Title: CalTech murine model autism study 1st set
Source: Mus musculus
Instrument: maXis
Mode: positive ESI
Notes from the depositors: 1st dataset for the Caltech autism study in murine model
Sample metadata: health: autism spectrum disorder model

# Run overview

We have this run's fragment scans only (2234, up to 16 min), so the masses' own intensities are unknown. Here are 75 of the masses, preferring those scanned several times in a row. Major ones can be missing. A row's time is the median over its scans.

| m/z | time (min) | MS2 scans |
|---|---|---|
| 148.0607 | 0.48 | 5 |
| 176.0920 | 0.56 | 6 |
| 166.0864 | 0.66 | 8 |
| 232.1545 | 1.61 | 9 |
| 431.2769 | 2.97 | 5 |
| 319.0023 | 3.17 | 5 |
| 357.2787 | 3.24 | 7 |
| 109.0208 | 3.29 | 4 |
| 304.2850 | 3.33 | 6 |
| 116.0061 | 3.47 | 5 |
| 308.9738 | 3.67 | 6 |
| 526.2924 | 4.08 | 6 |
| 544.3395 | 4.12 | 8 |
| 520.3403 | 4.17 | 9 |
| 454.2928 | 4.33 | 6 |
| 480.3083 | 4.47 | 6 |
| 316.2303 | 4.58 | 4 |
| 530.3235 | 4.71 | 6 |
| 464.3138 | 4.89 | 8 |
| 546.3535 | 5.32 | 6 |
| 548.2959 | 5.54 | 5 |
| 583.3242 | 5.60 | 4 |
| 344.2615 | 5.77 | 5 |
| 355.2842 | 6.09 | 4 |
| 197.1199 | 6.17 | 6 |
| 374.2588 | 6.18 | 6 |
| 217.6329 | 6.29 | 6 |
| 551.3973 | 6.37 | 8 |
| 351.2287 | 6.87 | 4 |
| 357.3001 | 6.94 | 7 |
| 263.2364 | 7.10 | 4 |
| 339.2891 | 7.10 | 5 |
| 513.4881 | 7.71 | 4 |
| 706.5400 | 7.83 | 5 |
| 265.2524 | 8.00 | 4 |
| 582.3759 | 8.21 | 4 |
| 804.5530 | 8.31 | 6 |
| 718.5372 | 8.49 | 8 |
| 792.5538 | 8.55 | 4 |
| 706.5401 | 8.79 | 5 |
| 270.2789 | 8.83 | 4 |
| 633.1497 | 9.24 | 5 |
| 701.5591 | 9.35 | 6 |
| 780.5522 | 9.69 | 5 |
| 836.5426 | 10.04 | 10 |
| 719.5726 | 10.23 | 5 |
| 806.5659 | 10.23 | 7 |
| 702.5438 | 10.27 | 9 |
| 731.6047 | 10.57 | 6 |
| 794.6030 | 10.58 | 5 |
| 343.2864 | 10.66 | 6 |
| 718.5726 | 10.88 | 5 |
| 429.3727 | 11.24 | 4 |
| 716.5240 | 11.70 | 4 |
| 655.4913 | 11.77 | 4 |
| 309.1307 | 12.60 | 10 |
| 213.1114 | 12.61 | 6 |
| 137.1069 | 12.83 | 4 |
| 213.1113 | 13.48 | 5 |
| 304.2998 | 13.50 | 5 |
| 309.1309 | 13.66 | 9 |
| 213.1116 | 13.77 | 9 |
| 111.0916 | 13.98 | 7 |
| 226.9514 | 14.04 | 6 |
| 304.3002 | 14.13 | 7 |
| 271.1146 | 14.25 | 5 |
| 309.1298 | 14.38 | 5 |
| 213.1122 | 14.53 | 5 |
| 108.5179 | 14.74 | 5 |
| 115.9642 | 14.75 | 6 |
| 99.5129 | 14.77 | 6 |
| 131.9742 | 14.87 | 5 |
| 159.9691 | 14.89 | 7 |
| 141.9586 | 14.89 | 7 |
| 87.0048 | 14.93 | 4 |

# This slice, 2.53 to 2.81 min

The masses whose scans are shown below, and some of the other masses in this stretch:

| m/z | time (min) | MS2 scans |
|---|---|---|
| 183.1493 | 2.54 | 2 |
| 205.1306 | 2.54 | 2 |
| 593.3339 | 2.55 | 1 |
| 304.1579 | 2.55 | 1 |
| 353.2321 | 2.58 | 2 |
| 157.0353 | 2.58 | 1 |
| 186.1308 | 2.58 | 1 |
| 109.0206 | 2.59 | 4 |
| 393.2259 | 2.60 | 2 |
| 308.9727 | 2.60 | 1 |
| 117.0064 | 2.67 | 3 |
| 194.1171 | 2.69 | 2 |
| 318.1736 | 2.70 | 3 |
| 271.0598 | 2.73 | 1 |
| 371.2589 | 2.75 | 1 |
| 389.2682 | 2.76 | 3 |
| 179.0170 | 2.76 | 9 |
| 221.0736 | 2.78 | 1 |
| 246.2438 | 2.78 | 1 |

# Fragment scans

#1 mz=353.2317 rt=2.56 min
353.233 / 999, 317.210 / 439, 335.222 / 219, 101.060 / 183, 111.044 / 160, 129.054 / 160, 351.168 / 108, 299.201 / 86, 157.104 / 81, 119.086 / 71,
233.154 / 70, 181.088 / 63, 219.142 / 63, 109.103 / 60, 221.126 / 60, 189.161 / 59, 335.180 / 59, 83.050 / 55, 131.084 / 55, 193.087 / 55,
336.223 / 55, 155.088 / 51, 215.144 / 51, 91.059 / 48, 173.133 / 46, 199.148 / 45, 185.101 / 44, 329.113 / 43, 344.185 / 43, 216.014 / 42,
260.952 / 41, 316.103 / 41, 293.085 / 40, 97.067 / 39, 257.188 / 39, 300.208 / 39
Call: The ion is C20H33O5+.
Peaks:
- 83.050: C5H7O+
- 101.060: C5H9O2+
- 111.044: C6H7O2+
- 119.086: C9H11+
- 129.054: C6H9O3+
- 173.133: C13H17+
- 193.087: C11H13O3+
- 233.154: C15H21O2+
- 299.201: C20H27O2+ (3 H2O lost)
- 317.210: C20H29O3+ (2 H2O lost)
- 335.222: C20H31O4+ (H2O lost)
- 353.233: C20H33O5+ (precursor)

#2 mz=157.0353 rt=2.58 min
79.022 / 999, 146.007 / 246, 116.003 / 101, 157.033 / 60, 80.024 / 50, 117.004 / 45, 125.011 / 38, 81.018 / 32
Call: Best ion formula, uncertain: C4H13O2S2+.
Peaks:
- 79.022: C2H7OS+ (C2H6OS lost)

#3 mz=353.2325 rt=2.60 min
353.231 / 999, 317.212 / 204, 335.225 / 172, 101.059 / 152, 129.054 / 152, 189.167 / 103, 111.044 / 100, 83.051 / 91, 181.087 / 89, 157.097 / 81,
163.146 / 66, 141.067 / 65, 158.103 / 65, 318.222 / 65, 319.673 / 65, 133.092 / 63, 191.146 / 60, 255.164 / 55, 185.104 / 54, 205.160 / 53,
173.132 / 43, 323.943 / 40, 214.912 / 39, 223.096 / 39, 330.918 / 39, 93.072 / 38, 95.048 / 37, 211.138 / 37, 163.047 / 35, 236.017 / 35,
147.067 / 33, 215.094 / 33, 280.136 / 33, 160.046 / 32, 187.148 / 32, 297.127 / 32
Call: The ion is C20H33O5+.

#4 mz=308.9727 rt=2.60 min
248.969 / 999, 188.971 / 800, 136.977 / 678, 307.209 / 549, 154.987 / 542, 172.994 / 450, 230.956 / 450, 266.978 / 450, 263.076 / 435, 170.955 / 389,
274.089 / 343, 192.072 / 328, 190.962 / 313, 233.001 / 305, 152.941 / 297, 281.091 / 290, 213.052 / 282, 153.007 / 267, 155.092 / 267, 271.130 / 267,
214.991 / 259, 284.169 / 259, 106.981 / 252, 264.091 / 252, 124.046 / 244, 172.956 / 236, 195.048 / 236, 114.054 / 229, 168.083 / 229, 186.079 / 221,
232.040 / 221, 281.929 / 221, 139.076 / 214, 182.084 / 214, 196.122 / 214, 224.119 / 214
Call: Unassigned.

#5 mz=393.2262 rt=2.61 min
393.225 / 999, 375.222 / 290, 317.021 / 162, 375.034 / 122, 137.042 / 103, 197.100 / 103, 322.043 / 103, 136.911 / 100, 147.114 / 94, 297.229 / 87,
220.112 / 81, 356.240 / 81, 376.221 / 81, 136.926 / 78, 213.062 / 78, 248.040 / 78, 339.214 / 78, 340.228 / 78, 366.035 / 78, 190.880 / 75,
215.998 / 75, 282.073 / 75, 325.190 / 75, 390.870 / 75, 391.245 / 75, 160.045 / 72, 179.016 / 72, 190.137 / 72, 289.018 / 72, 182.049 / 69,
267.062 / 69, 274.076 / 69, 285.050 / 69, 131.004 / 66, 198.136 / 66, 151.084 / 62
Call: Best ion formula, uncertain: C20H34NaO6+. A better scan would help confirm this.

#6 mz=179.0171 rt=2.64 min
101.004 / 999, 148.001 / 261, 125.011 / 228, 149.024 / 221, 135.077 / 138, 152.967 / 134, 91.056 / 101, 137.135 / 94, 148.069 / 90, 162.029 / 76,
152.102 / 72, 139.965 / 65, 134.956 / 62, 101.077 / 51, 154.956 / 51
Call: Best ion formula, uncertain: C4H12NaO2S2+. A better scan would help confirm this.

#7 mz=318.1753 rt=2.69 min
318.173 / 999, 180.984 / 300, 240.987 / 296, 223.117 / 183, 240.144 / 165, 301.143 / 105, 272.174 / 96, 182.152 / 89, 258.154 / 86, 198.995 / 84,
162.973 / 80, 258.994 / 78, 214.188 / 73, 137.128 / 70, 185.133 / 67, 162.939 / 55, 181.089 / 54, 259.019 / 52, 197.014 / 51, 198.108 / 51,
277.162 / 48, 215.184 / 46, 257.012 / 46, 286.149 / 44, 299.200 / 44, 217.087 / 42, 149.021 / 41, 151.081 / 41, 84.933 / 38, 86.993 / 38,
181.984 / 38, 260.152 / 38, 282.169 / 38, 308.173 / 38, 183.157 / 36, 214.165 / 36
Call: Precursor loses CH4O to 286.149, C2H4O2 to 258.154.

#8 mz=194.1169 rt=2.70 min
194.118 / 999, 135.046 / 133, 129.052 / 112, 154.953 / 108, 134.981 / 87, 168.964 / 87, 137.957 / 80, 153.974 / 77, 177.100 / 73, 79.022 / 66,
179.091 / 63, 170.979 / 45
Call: Best ion formula, uncertain: C11H16NO2+. A better scan would help confirm this.

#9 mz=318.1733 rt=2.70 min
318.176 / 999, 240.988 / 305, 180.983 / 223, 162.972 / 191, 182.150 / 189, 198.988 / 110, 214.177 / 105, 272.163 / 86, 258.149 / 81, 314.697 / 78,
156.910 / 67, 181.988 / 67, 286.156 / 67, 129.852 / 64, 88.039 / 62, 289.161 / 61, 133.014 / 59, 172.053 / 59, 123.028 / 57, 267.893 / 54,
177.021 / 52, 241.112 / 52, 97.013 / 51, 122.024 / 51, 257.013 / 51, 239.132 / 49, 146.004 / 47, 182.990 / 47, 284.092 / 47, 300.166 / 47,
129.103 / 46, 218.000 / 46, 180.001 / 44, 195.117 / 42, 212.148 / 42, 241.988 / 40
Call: By mass alone: 88.039 C3H6NO2+.

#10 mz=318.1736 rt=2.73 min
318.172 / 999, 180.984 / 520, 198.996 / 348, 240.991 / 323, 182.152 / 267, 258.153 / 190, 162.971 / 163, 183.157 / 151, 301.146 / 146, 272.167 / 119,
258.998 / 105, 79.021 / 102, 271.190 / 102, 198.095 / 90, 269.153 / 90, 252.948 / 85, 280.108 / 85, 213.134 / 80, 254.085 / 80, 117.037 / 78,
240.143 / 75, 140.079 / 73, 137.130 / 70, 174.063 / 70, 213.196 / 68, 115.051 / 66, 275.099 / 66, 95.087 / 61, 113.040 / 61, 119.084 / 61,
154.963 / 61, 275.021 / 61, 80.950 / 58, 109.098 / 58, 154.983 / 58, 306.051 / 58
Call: Precursor loses C2H4O2 to 258.153. By mass alone: 113.040 C9H5+.

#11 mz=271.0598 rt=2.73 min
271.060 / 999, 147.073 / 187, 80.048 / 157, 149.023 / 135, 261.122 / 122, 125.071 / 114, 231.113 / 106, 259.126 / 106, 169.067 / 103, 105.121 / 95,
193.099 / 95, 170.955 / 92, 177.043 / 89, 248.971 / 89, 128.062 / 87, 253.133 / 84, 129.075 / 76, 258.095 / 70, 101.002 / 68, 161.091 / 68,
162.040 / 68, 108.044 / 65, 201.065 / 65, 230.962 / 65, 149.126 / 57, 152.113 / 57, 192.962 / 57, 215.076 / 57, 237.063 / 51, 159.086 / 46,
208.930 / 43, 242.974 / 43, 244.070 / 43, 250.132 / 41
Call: Best ion formula, uncertain: C15H11O5+.

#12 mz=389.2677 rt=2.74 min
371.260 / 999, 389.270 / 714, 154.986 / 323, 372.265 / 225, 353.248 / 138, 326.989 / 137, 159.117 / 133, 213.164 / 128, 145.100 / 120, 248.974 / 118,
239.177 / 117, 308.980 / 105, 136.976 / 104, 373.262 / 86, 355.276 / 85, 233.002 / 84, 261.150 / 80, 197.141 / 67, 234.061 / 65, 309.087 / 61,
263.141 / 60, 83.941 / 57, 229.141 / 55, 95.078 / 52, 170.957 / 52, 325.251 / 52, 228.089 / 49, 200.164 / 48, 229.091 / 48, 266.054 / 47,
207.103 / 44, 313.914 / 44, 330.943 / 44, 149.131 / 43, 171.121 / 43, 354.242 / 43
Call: Ion C24H37O4+, likely [M+H]+ of C24H36O4; structure open.
Peaks:
- 145.100: C11H13+
- 159.117: C12H15+
- 213.164: C16H21+
- 261.150: C16H21O3+
- 353.248: C24H33O2+ (2 H2O lost)
- 371.260: C24H35O3+ (H2O lost)
- 389.270: C24H37O4+ (precursor)
Candidates for C24H36O4 [M+H]+, with the chance of each:
- 3,12-Diketocholanic acid, CC(CCC(=O)O)C1CCC2C3CCC4CC(=O)CCC4(C)C3CC(=O)C12C (0.10)
- something else (0.90)

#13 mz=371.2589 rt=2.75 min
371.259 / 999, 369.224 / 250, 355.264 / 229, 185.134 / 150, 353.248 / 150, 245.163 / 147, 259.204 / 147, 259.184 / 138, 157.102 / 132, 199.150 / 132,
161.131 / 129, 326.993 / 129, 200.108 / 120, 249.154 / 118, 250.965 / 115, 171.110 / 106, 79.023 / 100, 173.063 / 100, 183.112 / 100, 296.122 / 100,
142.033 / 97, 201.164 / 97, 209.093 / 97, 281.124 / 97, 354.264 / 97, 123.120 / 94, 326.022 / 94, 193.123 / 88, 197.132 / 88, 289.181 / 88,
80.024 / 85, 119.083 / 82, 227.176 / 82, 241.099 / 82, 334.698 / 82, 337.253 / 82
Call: Best ion formula, uncertain: C24H35O3+. Another ion of the same compound would help confirm this.

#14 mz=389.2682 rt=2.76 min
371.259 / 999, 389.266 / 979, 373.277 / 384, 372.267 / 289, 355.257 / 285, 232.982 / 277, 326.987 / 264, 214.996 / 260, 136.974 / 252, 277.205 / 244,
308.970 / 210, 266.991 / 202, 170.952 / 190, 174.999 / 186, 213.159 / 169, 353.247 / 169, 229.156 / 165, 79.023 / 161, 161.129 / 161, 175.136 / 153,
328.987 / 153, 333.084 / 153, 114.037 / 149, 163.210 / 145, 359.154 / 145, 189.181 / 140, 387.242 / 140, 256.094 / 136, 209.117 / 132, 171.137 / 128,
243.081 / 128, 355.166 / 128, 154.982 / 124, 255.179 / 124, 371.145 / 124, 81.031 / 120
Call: Precursor loses H2O to 371.259, 2 H2O to 353.247.

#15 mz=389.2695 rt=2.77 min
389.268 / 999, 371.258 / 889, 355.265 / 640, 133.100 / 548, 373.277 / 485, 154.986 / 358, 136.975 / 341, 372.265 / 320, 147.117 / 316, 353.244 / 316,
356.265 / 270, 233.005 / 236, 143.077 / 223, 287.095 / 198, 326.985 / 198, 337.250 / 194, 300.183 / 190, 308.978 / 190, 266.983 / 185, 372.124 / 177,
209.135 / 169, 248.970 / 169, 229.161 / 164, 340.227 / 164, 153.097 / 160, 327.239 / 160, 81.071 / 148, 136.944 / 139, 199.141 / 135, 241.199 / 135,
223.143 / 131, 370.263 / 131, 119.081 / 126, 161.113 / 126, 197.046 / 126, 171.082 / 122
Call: The ion is C24H37O4+. Some main peaks are unassigned, so the spectrum may be mixed.

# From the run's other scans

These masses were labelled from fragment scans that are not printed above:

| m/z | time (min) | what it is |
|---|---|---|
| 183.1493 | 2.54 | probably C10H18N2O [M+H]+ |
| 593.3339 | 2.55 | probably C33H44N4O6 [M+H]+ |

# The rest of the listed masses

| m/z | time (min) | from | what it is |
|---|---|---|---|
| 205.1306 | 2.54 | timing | probably [M+Na]+ of the molecule that gives 183.1493 (C10H18N2O) |
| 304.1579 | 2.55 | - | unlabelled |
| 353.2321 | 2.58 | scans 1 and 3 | C20H33O5+ |
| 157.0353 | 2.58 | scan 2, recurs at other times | tentatively C4H13O2S2+ (perhaps background, or a peak's tail) |
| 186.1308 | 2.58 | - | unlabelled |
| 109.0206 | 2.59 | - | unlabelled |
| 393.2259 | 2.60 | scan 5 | tentatively C20H34NaO6+ |
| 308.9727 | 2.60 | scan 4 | unlabelled |
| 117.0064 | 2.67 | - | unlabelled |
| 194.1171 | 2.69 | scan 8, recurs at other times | tentatively C11H16NO2+ (perhaps background, or a peak's tail) |
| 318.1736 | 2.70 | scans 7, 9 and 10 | unlabelled |
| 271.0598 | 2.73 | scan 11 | tentatively C15H11O5+ |
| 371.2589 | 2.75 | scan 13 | tentatively C24H35O3+ |
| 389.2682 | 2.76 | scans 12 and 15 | probably C24H36O4 [M+H]+ |
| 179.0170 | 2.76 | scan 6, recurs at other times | tentatively C4H12NaO2S2+ (perhaps background, or a peak's tail) |
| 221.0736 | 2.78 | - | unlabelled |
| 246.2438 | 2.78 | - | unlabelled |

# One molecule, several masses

- At 2.54 min, 2 masses probably come from one molecule, C10H18N2O: 183.1493 [M+H]+ and 205.1306 [M+Na]+.